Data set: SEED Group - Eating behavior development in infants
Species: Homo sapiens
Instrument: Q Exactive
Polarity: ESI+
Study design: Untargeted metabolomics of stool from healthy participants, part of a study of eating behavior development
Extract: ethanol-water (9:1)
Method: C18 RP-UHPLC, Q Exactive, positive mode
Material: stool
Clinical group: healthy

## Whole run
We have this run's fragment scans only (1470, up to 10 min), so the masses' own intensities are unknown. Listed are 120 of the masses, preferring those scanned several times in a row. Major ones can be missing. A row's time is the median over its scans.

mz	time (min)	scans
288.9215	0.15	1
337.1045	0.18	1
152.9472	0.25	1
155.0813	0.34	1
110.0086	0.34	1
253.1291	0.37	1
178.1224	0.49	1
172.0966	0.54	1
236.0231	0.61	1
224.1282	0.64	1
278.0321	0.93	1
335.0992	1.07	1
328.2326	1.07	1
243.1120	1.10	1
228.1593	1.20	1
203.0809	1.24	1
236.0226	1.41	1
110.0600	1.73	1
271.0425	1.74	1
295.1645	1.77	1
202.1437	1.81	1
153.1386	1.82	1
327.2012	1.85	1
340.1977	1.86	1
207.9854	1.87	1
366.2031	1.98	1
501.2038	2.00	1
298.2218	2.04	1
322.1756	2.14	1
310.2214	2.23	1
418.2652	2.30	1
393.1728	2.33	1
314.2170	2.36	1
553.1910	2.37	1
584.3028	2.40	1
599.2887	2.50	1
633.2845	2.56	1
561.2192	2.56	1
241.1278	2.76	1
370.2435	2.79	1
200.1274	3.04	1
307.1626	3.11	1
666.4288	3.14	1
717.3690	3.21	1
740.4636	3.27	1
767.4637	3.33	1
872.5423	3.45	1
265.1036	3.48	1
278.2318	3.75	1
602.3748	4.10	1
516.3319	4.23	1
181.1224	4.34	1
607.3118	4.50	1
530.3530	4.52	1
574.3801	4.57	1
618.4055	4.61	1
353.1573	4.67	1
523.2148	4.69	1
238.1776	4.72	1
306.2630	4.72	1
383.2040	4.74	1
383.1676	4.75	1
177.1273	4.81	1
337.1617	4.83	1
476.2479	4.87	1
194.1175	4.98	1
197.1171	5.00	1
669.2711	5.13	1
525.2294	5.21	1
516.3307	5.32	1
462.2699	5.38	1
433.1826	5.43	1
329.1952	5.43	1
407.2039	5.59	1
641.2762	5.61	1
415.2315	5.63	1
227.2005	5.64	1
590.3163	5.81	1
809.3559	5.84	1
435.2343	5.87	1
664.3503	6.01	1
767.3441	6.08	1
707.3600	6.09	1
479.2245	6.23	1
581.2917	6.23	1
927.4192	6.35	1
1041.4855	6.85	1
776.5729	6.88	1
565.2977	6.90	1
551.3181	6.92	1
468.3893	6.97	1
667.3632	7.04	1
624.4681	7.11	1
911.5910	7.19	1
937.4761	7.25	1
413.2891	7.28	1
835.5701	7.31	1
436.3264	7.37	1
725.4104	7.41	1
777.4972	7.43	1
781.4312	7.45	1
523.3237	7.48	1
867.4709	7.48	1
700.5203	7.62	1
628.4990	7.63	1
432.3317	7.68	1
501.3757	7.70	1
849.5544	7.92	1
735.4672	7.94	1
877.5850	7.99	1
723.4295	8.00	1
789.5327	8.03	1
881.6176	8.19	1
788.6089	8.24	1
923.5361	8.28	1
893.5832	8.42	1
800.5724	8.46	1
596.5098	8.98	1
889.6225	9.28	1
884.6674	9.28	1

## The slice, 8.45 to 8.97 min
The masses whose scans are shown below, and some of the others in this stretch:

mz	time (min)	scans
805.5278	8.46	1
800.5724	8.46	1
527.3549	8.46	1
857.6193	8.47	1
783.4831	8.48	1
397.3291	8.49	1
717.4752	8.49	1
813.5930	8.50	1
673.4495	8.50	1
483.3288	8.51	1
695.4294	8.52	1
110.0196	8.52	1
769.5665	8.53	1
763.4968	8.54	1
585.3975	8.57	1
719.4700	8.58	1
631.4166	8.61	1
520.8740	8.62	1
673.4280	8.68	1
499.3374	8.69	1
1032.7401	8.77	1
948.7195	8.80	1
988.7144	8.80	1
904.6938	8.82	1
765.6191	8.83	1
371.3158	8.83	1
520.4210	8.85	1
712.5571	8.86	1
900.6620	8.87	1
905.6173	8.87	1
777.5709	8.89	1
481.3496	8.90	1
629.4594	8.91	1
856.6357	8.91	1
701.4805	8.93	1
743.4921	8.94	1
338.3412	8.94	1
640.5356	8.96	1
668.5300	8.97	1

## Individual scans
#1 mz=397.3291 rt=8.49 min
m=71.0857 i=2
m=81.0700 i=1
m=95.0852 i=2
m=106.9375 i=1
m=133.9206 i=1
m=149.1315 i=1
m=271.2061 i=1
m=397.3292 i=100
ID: The ion is C22H46NaO4+. Another ion of the same compound would help confirm this.

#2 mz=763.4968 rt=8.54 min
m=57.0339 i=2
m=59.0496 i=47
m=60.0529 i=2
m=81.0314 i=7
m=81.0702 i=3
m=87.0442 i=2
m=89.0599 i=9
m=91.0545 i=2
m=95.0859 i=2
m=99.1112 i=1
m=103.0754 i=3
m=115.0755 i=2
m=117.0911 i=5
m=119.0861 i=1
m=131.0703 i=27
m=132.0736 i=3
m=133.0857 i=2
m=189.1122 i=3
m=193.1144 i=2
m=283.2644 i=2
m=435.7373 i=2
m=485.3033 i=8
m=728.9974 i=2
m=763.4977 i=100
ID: Small ions: 117.0911 C6H13O2+, 103.0754 C5H11O2+, 91.0545 C7H7+, 89.0599 C4H9O2+, 87.0442 C4H7O2+, 81.0702 C6H9+, 59.0496 C3H7O+. Possible markers: 89.0599 (polyethylene glycol unit).

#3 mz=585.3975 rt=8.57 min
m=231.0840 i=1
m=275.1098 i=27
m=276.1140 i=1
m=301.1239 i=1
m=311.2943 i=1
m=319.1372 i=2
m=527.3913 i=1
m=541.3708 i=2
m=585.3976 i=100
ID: Tentatively CCCCCCCCCCCCCCCCCC(=O)OCCOCCOCCOCCOCCOCC(=O)O or a related isomer (C30H58O9, [M+Na]+). Estimated probability 0.66. Class: Carboxylic acids and derivatives.
Annotated peaks:
- 231.0840: C8H16NaO6+
- 275.1098: C10H20NaO7+
- 585.3976: precursor

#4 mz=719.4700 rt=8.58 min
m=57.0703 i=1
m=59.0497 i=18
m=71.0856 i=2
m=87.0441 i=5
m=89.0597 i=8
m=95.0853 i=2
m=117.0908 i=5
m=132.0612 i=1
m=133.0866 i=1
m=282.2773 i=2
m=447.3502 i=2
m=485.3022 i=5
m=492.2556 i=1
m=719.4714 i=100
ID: Small ions: 95.0853 C7H11+, 89.0597 C4H9O2+, 87.0441 C4H7O2+, 71.0856 C5H11+, 59.0497 C3H7O+, 57.0703 C4H9+. Possible markers: 89.0597 (polyethylene glycol unit).

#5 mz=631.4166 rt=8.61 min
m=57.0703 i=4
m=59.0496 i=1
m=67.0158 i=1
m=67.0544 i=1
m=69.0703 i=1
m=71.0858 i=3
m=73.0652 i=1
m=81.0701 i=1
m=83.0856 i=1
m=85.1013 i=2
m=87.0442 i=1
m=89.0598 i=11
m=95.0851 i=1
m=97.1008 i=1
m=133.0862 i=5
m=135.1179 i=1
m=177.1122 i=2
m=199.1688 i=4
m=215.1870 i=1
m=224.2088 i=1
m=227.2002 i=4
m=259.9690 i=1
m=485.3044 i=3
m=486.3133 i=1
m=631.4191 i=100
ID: Small ions: 97.1008 C7H13+, 95.0851 C7H11+, 89.0598 C4H9O2+, 87.0442 C4H7O2+, 85.1013 C6H13+, 83.0856 C6H11+, 81.0701 C6H9+, 73.0652 C4H9O+, 71.0858 C5H11+, 67.0544 C5H7+, 59.0496 C3H7O+, 57.0703 C4H9+. Possible markers: 89.0598 (polyethylene glycol unit). Ranked ion formulas (unconfirmed): C32H59N2O10+, score 0.22.

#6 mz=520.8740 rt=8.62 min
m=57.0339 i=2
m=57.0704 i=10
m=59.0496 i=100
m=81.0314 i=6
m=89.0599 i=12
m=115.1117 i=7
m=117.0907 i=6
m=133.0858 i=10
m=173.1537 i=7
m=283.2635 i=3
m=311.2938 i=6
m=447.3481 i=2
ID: Small ions: 89.0599 C4H9O2+, 59.0496 C3H7O+, 57.0704 C4H9+.

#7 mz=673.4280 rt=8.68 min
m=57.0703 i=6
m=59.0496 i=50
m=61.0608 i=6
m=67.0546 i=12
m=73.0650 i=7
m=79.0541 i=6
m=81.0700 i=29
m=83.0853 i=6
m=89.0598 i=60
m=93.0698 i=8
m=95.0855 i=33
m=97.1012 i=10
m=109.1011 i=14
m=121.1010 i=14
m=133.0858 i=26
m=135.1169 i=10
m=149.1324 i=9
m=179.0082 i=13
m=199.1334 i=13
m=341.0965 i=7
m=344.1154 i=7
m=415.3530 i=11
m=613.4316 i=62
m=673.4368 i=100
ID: Small ions: 149.1324 C11H17+, 135.1169 C10H15+, 121.1010 C9H13+, 109.1011 C8H13+, 97.1012 C7H13+, 95.0855 C7H11+, 93.0698 C7H9+, 89.0598 C4H9O2+, 83.0853 C6H11+, 81.0700 C6H9+, 79.0541 C6H7+, 73.0650 C4H9O+, 67.0546 C5H7+, 59.0496 C3H7O+, 57.0703 C4H9+. Possible markers: 89.0598 (polyethylene glycol unit).

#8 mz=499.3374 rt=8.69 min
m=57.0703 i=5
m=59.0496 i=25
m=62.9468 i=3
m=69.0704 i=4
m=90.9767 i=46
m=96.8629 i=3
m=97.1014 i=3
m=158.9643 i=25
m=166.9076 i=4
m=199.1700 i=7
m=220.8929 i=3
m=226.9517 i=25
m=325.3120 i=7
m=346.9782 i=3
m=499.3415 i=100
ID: Small ions: 97.1014 C7H13+, 69.0704 C5H9+, 59.0496 C3H7O+, 57.0703 C4H9+.

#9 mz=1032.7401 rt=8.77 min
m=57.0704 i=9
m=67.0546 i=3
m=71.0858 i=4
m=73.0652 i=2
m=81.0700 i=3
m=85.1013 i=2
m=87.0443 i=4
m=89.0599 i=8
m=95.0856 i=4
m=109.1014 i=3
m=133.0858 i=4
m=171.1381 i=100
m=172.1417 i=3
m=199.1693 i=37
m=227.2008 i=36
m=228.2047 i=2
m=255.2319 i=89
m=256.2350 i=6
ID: Small ions: 171.1381 C10H19O2+, 89.0599 C4H9O2+, 57.0704 C4H9+.

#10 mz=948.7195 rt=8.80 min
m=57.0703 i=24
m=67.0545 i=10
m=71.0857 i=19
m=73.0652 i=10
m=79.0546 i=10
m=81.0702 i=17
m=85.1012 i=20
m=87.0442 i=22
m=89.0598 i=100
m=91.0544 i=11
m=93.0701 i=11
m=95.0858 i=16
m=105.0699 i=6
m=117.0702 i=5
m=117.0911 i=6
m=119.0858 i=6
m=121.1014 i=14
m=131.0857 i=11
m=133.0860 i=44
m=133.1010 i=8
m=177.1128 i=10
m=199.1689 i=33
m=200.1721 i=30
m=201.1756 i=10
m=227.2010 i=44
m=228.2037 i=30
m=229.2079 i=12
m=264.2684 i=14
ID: Likely formula C48H98O16 ([M+NH4]+, ion C48H102NO16+). A better scan would help confirm this. Estimated probability 0.83.
Annotated peaks:
- 57.0703: C4H9+
- 67.0545: C5H7+
- 71.0857: C5H11+
- 73.0652: C4H9O+
- 79.0546: C6H7+
- 81.0702: C6H9+
- 85.1012: C6H13+
- 87.0442: C4H7O2+
- 89.0598: C4H9O2+
- 91.0544: C7H7+
- 93.0701: C7H9+
- 95.0858: C7H11+
- 105.0699: C8H9+
- 117.0702: C9H9+
- 117.0911: C6H13O2+
- 119.0858: C9H11+
- 121.1014: C9H13+
- 131.0857: C10H11+
- 177.1128: C8H17O4+
- 199.1689: C12H23O2+
- 227.2010: C14H27O2+
- 264.2684: C18H34N+
Candidates for C48H98O16 [M+NH4]+, with the chance of each:
- CCCCCCCCCCCCCCCCCCOCCOCCOCCOCCOCCOCCOCCOCCOCCOCCOCCOCCOCCOCCOCCO, p=0.39
- not listed, p=0.61

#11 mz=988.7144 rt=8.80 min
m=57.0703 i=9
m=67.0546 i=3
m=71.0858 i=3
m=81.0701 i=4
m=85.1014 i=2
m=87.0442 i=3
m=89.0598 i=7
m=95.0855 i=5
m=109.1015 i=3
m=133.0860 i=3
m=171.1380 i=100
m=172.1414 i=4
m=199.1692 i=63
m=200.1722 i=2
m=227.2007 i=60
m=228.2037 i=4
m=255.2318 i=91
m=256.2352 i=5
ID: Best ion formula, uncertain: C50H102NO17+. Estimated probability 0.68.
Annotated peaks:
- 57.0703: C4H9+
- 89.0598: C4H9O2+
- 95.0855: C7H11+
- 171.1380: C10H19O2+
- 199.1692: C12H23O2+
- 227.2007: C14H27O2+
- 255.2318: C16H31O2+
Candidates for C50H98O17 [M+NH4]+, with the chance of each:
- CCCCCCCCCCCCCC(=O)OCCOCCOCCOCCOCCOCCOCCOCCOCCOCCOCCOCCOCCOCCOC(=O)CCCCCCC (in silico), p=0.17
- not listed, p=0.83

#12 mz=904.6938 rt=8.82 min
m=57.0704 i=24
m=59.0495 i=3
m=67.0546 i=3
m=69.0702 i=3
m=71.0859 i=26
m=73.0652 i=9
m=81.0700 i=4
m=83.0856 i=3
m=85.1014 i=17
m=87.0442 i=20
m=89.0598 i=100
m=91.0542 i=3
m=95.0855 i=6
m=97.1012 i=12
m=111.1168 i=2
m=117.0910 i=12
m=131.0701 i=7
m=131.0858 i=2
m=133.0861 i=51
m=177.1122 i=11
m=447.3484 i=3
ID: Tentatively CCCCCCCCCCCCCCCCCCOCCOCCOCCOCCOCCOCCOCCOCCOCCOCCOCCOCCOCCOCCO or a related isomer (C46H94O15, [M+NH4]+). Estimated probability 0.65.
Annotated peaks:
- 57.0704: C4H9+
- 71.0859: C5H11+
- 73.0652: C4H9O+
- 85.1014: C6H13+
- 87.0442: C4H7O2+
- 89.0598: C4H9O2+
- 95.0855: C7H11+
- 97.1012: C7H13+
- 117.0910: C6H13O2+
- 131.0701: C6H11O3+
- 177.1122: C8H17O4+

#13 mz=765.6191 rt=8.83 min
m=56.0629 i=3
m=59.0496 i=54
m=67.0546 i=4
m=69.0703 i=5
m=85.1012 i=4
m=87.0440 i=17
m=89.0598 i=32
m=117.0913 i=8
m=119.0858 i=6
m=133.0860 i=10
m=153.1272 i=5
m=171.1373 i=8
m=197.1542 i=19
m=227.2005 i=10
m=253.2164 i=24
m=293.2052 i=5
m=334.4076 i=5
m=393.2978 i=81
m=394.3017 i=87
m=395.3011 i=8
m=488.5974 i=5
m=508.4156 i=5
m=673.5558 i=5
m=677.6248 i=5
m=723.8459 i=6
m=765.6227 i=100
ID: Small ions: 119.0858 C9H11+, 117.0913 C6H13O2+, 89.0598 C4H9O2+, 87.0440 C4H7O2+, 69.0703 C5H9+, 59.0496 C3H7O+. Possible markers: 89.0598 (polyethylene glycol unit).

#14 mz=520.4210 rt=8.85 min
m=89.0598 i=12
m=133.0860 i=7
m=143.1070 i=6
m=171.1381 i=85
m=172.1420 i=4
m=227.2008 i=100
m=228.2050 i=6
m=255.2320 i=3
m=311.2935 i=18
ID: Tentatively CCCCCCCCCCCC(=O)OCCOCCOCCOCCOC(=O)CCCCCCC or a related isomer (C28H54O7, [M+NH4]+). Estimated probability 0.52.
Annotated peaks:
- 143.1070: C8H15O2+
- 171.1381: C10H19O2+
- 227.2008: C14H27O2+
- 311.2935: C20H39O2+
Candidates for C28H54O7 [M+NH4]+, with the chance of each:
- CCCCCCCCCCCC(=O)OCCOCCOCCOCCOC(=O)CCCCCCC, p=0.35
- CCCCCCCCCCCC(=O)OCCOCCOCCOCCOC(=O)C(CC)CCCC, p=0.24
- not listed, p=0.41

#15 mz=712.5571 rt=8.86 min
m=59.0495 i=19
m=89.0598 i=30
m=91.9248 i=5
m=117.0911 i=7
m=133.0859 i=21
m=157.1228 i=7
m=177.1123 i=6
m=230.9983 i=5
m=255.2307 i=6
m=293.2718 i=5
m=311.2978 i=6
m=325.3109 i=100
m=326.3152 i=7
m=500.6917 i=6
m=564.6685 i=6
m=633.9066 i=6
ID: Best ion formula, uncertain: C37H78NO11+. Estimated probability 0.69.
Annotated peaks:
- 59.0495: C3H7O+
- 117.0911: C6H13O2+
- 157.1228: C9H17O2+
- 255.2307: C16H31O2+
- 325.3109: C21H41O2+
Candidates for C37H74O11 [M+NH4]+, with the chance of each:
- CCCCCCCCCCCCCCCCCCC(=O)OCCOCCOCCOCCOCCOCCOCCOCCOCCO, p=0.44
- not listed, p=0.56

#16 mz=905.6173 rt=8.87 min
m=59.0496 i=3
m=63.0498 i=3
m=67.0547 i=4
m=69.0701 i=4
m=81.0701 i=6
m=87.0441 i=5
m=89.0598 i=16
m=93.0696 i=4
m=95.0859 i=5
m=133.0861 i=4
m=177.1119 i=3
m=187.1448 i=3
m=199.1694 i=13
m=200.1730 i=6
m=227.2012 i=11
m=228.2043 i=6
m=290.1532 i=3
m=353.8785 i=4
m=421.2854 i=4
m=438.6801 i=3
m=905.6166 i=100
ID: Likely formula C46H90O15 ([M+Na]+, ion C46H90NaO15+). Another ion of the same compound would help confirm this. Estimated probability 0.90.
Annotated peaks:
- 59.0496: C3H7O+
- 67.0547: C5H7+
- 69.0701: C5H9+
- 81.0701: C6H9+
- 87.0441: C4H7O2+
- 89.0598: C4H9O2+
- 93.0696: C7H9+
- 95.0859: C7H11+
- 177.1119: C8H17O4+
- 199.1694: C12H23O2+
- 227.2012: C14H27O2+
- 905.6166: precursor

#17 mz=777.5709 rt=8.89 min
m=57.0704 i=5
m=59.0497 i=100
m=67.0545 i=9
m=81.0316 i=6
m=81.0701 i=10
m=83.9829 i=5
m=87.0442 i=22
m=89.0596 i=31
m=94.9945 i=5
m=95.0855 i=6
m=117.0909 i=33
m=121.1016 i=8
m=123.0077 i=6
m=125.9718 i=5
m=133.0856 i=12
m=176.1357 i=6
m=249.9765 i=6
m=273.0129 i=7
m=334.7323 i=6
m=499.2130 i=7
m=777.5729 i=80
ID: Likely formula C40H82O12 ([M+Na]+, ion C40H82NaO12+). Estimated probability 0.83. Class: Organooxygen compounds. Another ion of the same compound would help confirm this.
Annotated peaks:
- 57.0704: C4H9+
- 59.0497: C3H7O+
- 67.0545: C5H7+
- 81.0316: C3H6NaO+
- 81.0701: C6H9+
- 87.0442: C4H7O2+
- 89.0596: C4H9O2+
- 95.0855: C7H11+
- 117.0909: C6H13O2+
- 121.1016: C9H13+
- 777.5729: precursor

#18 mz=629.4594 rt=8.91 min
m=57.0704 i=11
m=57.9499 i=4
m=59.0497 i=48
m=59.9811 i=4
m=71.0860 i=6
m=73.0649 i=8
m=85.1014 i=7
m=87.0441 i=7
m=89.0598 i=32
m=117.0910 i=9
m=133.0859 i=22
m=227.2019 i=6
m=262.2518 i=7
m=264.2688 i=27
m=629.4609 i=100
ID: Tentatively CCCCCCCCCCCCCCCCCC(=O)OCCOCCOCCOCCOCCOCCOCCOC or a related isomer (C33H66O9, [M+Na]+). Another ion of the same compound would help confirm this. Estimated probability 0.64.
Annotated peaks:
- 57.0704: C4H9+
- 59.0497: C3H7O+
- 71.0860: C5H11+
- 73.0649: C4H9O+
- 85.1014: C6H13+
- 87.0441: C4H7O2+
- 117.0910: C6H13O2+
- 629.4609: precursor

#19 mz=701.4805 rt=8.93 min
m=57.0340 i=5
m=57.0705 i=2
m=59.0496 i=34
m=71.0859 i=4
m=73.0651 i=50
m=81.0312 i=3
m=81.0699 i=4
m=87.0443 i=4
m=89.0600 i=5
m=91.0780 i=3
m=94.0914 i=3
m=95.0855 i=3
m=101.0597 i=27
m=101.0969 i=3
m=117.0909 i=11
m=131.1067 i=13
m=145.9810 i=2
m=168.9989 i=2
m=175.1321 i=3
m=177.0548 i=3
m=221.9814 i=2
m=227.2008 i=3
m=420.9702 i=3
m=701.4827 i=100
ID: Likely formula C36H70O11 ([M+Na]+, ion C36H70NaO11+). Another ion of the same compound would help confirm this. Estimated probability 0.85.
Annotated peaks:
- 57.0340: C3H5O+
- 57.0705: C4H9+
- 59.0496: C3H7O+
- 71.0859: C5H11+
- 73.0651: C4H9O+
- 81.0312: C3H6NaO+
- 81.0699: C6H9+
- 87.0443: C4H7O2+
- 89.0600: C4H9O2+
- 95.0855: C7H11+
- 101.0597: C5H9O2+
- 101.0969: C6H13O+
- 117.0909: C6H13O2+
- 131.1067: C7H15O2+
- 175.1321: C9H19O3+
- 177.0548: C10H9O3+
- 227.2008: C14H27O2+
- 701.4827: precursor

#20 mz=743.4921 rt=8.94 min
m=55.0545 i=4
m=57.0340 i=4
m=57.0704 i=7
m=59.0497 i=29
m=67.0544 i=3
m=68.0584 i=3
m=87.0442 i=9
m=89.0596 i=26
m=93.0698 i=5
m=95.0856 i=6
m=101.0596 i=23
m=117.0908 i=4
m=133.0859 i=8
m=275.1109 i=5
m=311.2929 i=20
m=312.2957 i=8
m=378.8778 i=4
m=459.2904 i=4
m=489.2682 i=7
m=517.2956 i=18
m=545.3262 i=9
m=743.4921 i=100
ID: Small ions: 95.0856 C7H11+, 93.0698 C7H9+, 89.0596 C4H9O2+, 87.0442 C4H7O2+, 67.0544 C5H7+, 59.0497 C3H7O+, 57.0704 C4H9+, 57.0340 C3H5O+, 55.0545 C4H7+. Possible markers: 89.0596 (polyethylene glycol unit).

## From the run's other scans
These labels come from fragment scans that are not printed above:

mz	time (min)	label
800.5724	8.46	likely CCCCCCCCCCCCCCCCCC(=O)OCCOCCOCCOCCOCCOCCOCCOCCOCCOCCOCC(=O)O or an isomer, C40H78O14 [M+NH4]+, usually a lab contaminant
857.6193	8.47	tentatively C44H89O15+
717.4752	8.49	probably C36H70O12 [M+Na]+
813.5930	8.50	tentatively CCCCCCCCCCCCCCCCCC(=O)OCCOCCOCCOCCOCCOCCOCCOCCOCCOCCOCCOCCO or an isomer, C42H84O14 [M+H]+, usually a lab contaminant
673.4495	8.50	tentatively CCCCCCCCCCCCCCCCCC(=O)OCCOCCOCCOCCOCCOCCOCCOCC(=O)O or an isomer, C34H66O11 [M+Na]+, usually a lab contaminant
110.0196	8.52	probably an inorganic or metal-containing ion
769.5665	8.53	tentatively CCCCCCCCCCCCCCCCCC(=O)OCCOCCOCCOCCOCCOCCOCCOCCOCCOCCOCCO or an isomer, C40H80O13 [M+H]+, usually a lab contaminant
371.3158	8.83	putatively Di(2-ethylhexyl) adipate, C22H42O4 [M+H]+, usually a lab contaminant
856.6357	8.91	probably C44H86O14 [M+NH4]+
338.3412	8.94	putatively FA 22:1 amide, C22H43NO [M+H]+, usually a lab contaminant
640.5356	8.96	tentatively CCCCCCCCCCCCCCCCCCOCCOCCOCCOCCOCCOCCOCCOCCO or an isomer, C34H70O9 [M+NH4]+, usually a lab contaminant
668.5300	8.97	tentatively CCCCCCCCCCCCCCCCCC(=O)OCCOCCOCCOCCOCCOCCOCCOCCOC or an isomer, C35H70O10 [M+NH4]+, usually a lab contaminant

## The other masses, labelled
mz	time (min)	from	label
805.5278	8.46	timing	probably [M+Na]+ of the molecule that gives 800.5724 (C40H78O14), usually a lab contaminant
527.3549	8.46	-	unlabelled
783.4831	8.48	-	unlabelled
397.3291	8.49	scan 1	probably C22H46NaO4+
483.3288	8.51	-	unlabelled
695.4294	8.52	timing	probably [M+2Na-H]+ of the molecule that gives 673.4495 (C34H66O11), usually a lab contaminant
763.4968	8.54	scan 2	unlabelled
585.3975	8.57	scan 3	tentatively CCCCCCCCCCCCCCCCCC(=O)OCCOCCOCCOCCOCCOCC(=O)O or an isomer, C30H58O9 [M+Na]+, usually a lab contaminant
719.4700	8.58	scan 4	unlabelled
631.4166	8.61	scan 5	unlabelled
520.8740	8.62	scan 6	unlabelled
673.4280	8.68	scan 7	unlabelled
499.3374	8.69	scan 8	unlabelled
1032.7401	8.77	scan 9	unlabelled
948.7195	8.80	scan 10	probably C48H98O16 [M+NH4]+
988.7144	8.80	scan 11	tentatively C50H102NO17+
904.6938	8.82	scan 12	tentatively CCCCCCCCCCCCCCCCCCOCCOCCOCCOCCOCCOCCOCCOCCOCCOCCOCCOCCOCCOCCO or an isomer, C46H94O15 [M+NH4]+, usually a lab contaminant
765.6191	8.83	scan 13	unlabelled
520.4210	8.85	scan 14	tentatively CCCCCCCCCCCC(=O)OCCOCCOCCOCCOC(=O)CCCCCCC or an isomer, C28H54O7 [M+NH4]+, usually a lab contaminant
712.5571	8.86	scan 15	tentatively C37H78NO11+
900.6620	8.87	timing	probably [M+NH4]+ of the molecule that gives 905.6173 (C46H90O15)
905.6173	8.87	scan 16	probably C46H90O15 [M+Na]+
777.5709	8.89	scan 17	probably C40H82O12 [M+Na]+
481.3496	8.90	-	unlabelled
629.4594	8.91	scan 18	tentatively CCCCCCCCCCCCCCCCCC(=O)OCCOCCOCCOCCOCCOCCOCCOC or an isomer, C33H66O9 [M+Na]+, usually a lab contaminant
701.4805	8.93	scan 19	probably C36H70O11 [M+Na]+
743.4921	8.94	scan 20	unlabelled

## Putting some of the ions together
- At 8.46 min, 2 masses probably come from one molecule, likely CCCCCCCCCCCCCCCCCC(=O)OCCOCCOCCOCCOCCOCCOCCOCCOCCOCCOCC(=O)O or an isomer (C40H78O14), usually a lab contaminant: 800.5724 [M+NH4]+ and 805.5278 [M+Na]+.
- At 8.50 min, 2 masses probably come from one molecule, tentatively CCCCCCCCCCCCCCCCCC(=O)OCCOCCOCCOCCOCCOCCOCCOCC(=O)O or an isomer (C34H66O11), usually a lab contaminant: 673.4495 [M+Na]+ and 695.4294 [M+2Na-H]+.
- At 8.87 min, 2 masses probably come from one molecule, C46H90O15: 905.6173 [M+Na]+ and 900.6620 [M+NH4]+.